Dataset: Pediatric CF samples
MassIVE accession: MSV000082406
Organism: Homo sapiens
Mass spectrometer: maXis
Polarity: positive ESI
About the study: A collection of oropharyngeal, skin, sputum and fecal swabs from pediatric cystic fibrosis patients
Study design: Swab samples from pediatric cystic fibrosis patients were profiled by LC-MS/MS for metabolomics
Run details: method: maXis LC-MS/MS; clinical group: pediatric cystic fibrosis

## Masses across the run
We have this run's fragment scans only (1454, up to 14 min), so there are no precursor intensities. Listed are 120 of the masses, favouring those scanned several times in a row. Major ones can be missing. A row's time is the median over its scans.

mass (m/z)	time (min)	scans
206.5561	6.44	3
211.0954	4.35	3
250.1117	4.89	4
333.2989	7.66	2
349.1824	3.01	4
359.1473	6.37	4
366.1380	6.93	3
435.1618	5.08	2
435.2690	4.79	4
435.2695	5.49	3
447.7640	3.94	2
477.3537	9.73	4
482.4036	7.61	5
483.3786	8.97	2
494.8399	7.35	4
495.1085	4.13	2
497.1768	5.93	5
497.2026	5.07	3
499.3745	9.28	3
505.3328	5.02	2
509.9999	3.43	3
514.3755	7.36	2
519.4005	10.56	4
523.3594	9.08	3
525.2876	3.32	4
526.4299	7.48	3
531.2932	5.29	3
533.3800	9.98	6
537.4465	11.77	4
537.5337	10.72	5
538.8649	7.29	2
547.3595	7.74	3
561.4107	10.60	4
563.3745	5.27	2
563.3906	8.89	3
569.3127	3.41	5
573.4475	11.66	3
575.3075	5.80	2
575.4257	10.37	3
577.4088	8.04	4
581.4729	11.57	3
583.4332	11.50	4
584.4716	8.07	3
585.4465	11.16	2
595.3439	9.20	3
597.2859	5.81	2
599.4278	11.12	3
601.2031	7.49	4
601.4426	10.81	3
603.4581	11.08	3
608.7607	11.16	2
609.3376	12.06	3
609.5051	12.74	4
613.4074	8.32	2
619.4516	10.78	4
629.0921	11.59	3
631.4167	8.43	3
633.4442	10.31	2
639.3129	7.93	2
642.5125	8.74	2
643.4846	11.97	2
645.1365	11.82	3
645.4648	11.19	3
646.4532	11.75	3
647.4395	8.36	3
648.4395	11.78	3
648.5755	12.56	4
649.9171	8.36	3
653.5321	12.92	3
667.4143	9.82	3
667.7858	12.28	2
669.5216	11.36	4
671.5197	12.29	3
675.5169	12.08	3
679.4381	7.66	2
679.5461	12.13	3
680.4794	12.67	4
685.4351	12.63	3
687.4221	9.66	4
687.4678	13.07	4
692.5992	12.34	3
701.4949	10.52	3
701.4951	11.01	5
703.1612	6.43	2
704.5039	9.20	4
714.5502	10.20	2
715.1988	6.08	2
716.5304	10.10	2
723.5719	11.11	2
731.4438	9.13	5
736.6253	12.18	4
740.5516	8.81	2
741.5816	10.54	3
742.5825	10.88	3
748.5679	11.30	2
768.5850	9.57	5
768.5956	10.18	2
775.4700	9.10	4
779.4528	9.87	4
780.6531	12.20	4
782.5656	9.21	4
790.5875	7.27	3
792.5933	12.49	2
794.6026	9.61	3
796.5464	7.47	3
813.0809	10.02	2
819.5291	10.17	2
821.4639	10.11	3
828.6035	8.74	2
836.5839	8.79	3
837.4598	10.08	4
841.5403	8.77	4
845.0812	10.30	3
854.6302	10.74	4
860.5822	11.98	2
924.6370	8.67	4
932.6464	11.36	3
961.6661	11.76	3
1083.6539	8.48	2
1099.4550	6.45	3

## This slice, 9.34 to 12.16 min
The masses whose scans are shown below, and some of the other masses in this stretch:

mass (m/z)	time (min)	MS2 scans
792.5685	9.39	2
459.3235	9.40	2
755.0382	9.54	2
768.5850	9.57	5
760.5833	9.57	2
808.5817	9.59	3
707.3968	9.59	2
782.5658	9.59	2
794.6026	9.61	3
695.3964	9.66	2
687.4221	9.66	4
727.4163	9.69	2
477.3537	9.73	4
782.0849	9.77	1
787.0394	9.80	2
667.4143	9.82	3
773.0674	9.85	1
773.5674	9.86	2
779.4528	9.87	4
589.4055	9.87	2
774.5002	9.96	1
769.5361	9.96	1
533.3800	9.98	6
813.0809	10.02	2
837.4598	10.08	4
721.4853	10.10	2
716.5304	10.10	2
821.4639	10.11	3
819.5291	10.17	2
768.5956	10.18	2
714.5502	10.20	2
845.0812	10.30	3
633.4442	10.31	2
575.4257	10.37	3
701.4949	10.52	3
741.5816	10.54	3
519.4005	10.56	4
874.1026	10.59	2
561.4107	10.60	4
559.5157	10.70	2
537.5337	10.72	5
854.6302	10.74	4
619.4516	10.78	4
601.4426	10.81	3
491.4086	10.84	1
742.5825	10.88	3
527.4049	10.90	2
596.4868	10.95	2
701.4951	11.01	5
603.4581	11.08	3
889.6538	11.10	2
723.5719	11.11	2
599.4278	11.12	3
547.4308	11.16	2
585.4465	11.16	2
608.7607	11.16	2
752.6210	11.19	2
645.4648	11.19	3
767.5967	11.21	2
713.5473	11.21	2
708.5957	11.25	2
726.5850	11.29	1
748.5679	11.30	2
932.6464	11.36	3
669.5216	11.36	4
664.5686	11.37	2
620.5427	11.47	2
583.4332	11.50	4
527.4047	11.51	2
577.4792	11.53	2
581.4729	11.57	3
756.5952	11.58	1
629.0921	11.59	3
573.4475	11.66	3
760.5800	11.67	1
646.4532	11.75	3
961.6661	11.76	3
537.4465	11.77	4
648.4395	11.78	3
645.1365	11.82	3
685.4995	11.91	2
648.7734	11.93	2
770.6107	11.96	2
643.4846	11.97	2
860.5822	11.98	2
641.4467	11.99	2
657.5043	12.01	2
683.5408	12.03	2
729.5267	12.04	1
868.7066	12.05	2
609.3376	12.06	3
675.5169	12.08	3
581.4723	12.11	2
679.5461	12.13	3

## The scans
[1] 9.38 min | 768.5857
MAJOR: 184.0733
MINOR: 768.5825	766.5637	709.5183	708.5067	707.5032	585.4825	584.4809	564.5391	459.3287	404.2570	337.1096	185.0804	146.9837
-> Best ion formula, uncertain: C44H83NO7P+. Estimated probability 0.74.
Peak formulas, by exact mass: 184.0733 C5H15NO4P+; 185.0804 C9H13O4+; 584.4809 C34H67NO4P+; 709.5183 C41H74O7P+; 768.5825 C44H83NO7P+ precursor

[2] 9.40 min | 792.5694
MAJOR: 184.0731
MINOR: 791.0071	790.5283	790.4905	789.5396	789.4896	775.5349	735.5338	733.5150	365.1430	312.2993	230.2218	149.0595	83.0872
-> Best ion formula, uncertain: C42H83NO10P+. Estimated probability 0.66.
Peak formulas, by exact mass: 149.0595 C9H9O2+; 184.0731 C5H15NO4P+

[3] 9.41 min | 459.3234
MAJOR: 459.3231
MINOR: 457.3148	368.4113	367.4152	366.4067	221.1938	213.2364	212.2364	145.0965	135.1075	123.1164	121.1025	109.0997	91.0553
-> Fragments with one fitting formula: 145.0965 C6H13N2O2+, 123.1164 C9H15+.

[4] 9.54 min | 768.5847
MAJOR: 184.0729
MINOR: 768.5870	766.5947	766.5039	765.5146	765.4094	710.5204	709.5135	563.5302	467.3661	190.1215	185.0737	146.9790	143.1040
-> Best ion formula, uncertain: C44H83NO7P+. A better scan would help confirm this. Estimated probability 0.64.
Peak formulas, by exact mass: 184.0729 C5H15NO4P+; 709.5135 C41H74O7P+; 768.5870 C44H83NO7P+ precursor

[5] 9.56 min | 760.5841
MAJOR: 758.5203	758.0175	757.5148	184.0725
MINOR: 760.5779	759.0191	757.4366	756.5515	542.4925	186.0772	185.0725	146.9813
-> [M+H]+ of PC 34:1, C42H82NO8P. Much of the strong signal is not assigned to this ion.

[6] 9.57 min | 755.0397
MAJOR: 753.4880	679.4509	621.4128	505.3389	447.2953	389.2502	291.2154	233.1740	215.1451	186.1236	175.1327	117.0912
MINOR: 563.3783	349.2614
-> Fragments with one fitting formula: 117.0912 C6H13O2+.

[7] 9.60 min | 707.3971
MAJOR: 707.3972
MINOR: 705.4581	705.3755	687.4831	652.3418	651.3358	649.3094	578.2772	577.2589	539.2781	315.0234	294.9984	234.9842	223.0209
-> Losses from the precursor: C4H8 to 651.3358.

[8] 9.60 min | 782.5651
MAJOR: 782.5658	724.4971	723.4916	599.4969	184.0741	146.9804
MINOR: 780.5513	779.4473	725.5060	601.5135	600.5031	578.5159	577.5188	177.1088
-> Elutes with scan 5, and the two masses fit one molecule, C42H82NO8P, as [M+H]+ there and [M+Na]+ here. So this ion is probably C42H82NNaO8P+.
Peak formulas, by exact mass: 146.9804 C2H5NaO4P+; 577.5188 C37H69O4+; 599.4969 C37H68NaO4+; 601.5135 C37H70NaO4+; 723.4916 C39H73NaO8P+; 725.5060 C39H75NaO8P+; 782.5658 C42H82NNaO8P+ precursor

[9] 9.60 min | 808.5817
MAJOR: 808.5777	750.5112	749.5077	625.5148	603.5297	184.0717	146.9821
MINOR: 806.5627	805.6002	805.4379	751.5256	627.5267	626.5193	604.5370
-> Composition C44H84NNaO8P+; not identified further. Estimated probability 0.95. Likely class: Glycerophospholipids.
Peak formulas, by exact mass: 146.9821 C2H5NaO4P+; 749.5077 C41H75NaO8P+; 808.5777 C44H84NNaO8P+ precursor

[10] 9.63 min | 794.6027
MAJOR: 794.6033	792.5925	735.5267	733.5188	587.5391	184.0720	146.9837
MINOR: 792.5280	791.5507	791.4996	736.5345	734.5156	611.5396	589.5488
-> Ion C46H85NO7P+, likely [M+H]+ of C46H84NO7P; structure open. Estimated probability 0.74.
Peak formulas, by exact mass: 146.9837 C4H4O4P+; 184.0720 C5H15NO4P+; 587.5391 C39H71O3+; 611.5396 C41H71O3+; 735.5267 C43H76O7P+; 736.5345 C43H77O7P+•; 794.6033 C46H85NO7P+ precursor

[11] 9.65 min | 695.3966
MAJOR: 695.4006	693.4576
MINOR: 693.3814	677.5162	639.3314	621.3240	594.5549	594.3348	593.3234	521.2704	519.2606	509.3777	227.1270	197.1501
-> Not annotated.

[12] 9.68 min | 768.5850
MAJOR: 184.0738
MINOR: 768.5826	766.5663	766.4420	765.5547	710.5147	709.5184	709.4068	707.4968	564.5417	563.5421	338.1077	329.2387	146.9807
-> Best ion formula, uncertain: C44H83NO7P+.

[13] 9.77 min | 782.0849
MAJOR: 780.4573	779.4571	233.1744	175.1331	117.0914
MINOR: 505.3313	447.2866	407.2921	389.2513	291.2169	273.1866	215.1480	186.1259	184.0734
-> Fragments with one fitting formula: 117.0914 C6H13O2+.

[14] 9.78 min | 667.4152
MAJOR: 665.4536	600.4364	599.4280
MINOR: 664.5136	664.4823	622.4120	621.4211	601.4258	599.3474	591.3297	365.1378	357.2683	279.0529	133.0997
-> Best ion formula, uncertain: C38H60NaO8+. A better scan would help confirm this.

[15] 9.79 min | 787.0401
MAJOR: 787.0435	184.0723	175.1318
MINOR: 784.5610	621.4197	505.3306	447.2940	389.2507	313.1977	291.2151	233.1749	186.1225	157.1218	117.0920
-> No confident match or formula.

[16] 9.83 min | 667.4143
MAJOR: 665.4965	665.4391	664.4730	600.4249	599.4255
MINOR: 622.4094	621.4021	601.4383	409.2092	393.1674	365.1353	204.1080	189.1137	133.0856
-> Best ion formula, uncertain: C38H60NaO8+. A better scan would help confirm this. Much of the strong signal is not assigned to this ion.

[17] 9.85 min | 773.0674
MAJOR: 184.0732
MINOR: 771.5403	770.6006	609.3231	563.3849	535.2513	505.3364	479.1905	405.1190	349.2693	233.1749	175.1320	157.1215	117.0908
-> Fragments with one fitting formula: 117.0908 C6H13O2+.

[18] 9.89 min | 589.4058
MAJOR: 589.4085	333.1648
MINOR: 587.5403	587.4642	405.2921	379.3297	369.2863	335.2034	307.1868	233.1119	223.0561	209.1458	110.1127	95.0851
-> Fragments with one fitting formula: 95.0851 C7H11+.

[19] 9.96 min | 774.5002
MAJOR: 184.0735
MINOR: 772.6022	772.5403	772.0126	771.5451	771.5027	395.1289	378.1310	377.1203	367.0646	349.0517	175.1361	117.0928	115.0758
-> [M+H]+ of PC 36:8, C44H72NO8P (rule-based lipid annotation).
Peak formulas, by exact mass: 115.0758 C6H11O2+; 184.0735 C5H15NO4P+

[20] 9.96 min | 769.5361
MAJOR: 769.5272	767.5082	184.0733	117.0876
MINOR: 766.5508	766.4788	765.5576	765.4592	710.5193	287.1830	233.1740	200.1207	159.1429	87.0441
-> Fragments with one fitting formula: 87.0441 C4H7O2+.

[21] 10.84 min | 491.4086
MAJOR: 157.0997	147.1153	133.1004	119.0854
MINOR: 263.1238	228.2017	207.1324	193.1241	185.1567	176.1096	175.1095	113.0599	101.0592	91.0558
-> Best ion formula, uncertain: C31H55O4+. Estimated probability 0.70.
Peak formulas, by exact mass: 101.0592 C5H9O2+; 113.0599 C6H9O2+; 119.0854 C9H11+; 133.1004 C10H13+

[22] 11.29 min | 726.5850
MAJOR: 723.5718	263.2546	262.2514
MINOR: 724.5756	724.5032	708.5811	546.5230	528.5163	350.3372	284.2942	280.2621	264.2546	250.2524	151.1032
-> Ion C42H80NO8+, likely [M+H]+ of C42H79NO8; structure open. Estimated probability 0.98.
Peak formulas, by exact mass: 250.2524 C17H32N+; 262.2514 C18H32N+; 280.2621 C18H34NO+; 284.2942 C18H38NO+; 546.5230 C36H68NO2+

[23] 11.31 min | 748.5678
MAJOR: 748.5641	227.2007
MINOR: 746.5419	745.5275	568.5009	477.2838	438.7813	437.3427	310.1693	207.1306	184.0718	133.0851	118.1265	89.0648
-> Comes out with scan 22, and together they fit one molecule, C42H79NO8, as [M+H]+ there and [M+Na]+ here. Probably HexCer 36:2;O2, C42H79NO8, as [M+Na]+. Another ion of the same compound would help confirm this. Estimated probability 0.74.
Peak formulas, by exact mass: 227.2007 C14H27O2+; 748.5641 C42H79NNaO8+ precursor

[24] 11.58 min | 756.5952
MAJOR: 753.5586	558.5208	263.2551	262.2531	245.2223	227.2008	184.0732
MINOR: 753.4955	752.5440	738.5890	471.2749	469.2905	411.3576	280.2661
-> Probably HexCer 37:2;O3, C43H81NO9, as [M+H]+. Estimated probability 0.74.
Peak formulas, by exact mass: 227.2008 C14H27O2+; 262.2531 C18H32N+; 558.5208 C37H68NO2+; 738.5890 C43H80NO8+

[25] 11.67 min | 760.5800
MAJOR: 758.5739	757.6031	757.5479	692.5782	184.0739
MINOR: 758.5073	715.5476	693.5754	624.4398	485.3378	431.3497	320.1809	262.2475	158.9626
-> phosphatidylcholine; PC 34:1; C42H82NO8P; [M+H]+.
Peak formulas, by exact mass: 485.3378 C27H50O5P+; 693.5754 C39H82O7P+

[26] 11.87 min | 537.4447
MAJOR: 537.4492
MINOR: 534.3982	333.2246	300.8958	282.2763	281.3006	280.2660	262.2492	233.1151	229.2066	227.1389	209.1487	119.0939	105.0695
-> Best ion formula, uncertain: C31H62NaO5+. Another ion of the same compound would help confirm this.

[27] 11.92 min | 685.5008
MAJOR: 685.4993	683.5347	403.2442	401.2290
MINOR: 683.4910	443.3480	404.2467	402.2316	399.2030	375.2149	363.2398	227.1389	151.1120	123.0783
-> Fragments with one fitting formula: 151.1120 C10H15O+.

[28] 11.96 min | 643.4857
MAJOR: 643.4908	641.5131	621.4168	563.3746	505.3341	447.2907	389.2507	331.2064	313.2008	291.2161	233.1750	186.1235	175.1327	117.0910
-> Fragments with one fitting formula: 117.0910 C6H13O2+.

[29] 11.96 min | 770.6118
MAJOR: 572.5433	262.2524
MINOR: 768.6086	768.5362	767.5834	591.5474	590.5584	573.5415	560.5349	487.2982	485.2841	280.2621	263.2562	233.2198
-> Ion C44H84NO9+, likely [M+H]+ of C44H83NO9; structure open. A better scan would help confirm this. Estimated probability 0.79.
Peak formulas, by exact mass: 262.2524 C18H32N+; 280.2621 C18H34NO+; 573.5415 C35H73O5+; 591.5474 C42H71O+

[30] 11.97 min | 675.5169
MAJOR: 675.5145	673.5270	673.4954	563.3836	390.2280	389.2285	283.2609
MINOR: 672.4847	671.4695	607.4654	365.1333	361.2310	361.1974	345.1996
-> Not annotated.

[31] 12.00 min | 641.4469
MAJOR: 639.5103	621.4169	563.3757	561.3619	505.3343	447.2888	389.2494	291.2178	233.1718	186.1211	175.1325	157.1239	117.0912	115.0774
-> Fragments with one fitting formula: 117.0912 C6H13O2+.

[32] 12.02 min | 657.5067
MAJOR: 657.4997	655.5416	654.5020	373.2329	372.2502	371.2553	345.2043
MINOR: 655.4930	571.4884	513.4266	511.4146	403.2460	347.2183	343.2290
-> No annotation.

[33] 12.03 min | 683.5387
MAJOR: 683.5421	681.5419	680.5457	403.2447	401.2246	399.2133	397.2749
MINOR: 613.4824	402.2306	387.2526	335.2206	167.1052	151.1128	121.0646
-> Fragments with one fitting formula: 121.0646 C8H9O+.

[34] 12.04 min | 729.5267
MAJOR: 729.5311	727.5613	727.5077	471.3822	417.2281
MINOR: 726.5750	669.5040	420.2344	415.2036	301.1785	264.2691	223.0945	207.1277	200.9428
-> Losses from the precursor: C2H4O2 to 669.5040.

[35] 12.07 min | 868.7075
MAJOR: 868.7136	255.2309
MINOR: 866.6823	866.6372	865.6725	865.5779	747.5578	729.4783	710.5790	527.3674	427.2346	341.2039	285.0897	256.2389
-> No annotation.

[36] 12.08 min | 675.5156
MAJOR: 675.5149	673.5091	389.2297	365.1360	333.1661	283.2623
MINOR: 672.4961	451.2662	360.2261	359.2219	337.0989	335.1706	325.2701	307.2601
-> Unassigned.

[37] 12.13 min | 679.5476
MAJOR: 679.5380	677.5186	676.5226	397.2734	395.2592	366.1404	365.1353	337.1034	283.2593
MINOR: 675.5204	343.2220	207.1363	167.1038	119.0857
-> Fragments with one fitting formula: 119.0857 C9H11+.

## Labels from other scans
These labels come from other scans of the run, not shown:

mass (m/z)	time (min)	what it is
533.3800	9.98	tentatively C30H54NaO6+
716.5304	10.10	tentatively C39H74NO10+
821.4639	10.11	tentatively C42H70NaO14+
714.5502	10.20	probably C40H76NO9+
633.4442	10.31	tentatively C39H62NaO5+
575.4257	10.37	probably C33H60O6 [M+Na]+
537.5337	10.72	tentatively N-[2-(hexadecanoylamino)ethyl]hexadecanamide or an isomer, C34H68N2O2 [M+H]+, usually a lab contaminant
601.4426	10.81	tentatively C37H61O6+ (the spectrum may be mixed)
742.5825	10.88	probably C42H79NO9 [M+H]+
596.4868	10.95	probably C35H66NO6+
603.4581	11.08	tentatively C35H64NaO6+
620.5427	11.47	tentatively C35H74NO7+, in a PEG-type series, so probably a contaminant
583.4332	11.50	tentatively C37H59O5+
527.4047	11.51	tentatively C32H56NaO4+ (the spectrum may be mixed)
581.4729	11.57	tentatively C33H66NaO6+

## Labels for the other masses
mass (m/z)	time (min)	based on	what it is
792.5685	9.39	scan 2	tentatively C42H83NO10P+
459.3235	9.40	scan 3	unlabelled
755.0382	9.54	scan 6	unlabelled
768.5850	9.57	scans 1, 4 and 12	tentatively C44H83NO7P+
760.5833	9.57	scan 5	likely PC 34:1, C42H82NO8P [M+H]+ (the spectrum may be mixed)
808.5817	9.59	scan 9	C44H84NNaO8P+
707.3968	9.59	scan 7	unlabelled
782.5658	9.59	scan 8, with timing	probably [M+Na]+ of the molecule that gives 760.5833 (likely PC 34:1)
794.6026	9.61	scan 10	probably C46H84NO7P [M+H]+
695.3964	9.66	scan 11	unlabelled
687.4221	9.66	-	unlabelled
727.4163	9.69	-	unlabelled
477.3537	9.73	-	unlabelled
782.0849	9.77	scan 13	unlabelled
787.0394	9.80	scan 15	unlabelled
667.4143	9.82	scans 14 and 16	tentatively C38H60NaO8+
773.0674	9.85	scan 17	unlabelled
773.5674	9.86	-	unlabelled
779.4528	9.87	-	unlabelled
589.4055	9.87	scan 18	unlabelled
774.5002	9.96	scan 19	PC 36:8, C44H72NO8P [M+H]+
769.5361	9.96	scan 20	unlabelled
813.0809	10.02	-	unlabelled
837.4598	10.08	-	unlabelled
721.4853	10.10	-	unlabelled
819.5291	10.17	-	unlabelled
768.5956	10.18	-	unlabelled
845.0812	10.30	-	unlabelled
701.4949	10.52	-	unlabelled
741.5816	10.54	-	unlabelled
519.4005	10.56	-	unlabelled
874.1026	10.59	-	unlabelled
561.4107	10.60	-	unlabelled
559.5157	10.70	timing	probably [M+Na]+ of the molecule that gives 537.5337 (tentatively N-[2-(hexadecanoylamino)ethyl]hexadecanamide or an isomer), usually a lab contaminant
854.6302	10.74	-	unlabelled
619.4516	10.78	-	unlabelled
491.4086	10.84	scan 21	tentatively C31H55O4+
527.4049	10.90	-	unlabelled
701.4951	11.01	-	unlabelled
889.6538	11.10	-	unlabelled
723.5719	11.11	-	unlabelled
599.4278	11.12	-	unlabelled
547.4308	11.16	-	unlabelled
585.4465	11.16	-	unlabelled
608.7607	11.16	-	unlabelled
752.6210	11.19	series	likely a PEG-type polymer or detergent, in a series with steps of C2H4O
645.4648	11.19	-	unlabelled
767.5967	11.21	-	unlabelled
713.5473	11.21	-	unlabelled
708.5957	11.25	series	likely a PEG-type polymer or detergent, in a series with steps of C2H4O
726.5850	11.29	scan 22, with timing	probably [M+H]+ of the molecule that gives 748.5679 (likely HexCer 36:2;O2)
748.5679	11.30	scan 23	likely HexCer 36:2;O2, C42H79NO8 [M+Na]+
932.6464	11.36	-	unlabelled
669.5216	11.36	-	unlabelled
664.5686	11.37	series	likely a PEG-type polymer or detergent, in a series with steps of C2H4O
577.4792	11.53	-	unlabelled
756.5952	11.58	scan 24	likely HexCer 37:2;O3, C43H81NO9 [M+H]+
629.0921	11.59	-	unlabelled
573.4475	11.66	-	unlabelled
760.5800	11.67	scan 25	PC 34:1, C42H82NO8P [M+H]+
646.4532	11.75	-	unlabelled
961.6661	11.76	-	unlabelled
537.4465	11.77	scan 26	tentatively C31H62NaO5+
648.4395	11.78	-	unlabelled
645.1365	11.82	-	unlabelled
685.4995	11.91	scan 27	unlabelled
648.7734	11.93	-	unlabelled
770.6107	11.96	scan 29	probably C44H83NO9 [M+H]+
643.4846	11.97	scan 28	unlabelled
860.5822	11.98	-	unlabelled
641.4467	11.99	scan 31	unlabelled
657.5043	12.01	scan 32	unlabelled
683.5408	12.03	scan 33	unlabelled
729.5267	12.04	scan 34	unlabelled
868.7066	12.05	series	likely a PEG-type polymer or detergent, in a series with steps of C2H4O
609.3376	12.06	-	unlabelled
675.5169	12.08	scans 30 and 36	unlabelled
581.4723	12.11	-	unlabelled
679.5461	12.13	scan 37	unlabelled

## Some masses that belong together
- At 9.57 min, 2 masses probably come from one molecule, likely PC 34:1 (C42H82NO8P): 760.5833 [M+H]+ and 782.5658 [M+Na]+.
- At 10.72 min, 2 masses probably come from one molecule, tentatively N-[2-(hexadecanoylamino)ethyl]hexadecanamide or an isomer (C34H68N2O2), usually a lab contaminant: 537.5337 [M+H]+ and 559.5157 [M+Na]+.
- At 11.30 min, 2 masses probably come from one molecule, likely HexCer 36:2;O2 (C42H79NO8): 748.5679 [M+Na]+ and 726.5850 [M+H]+.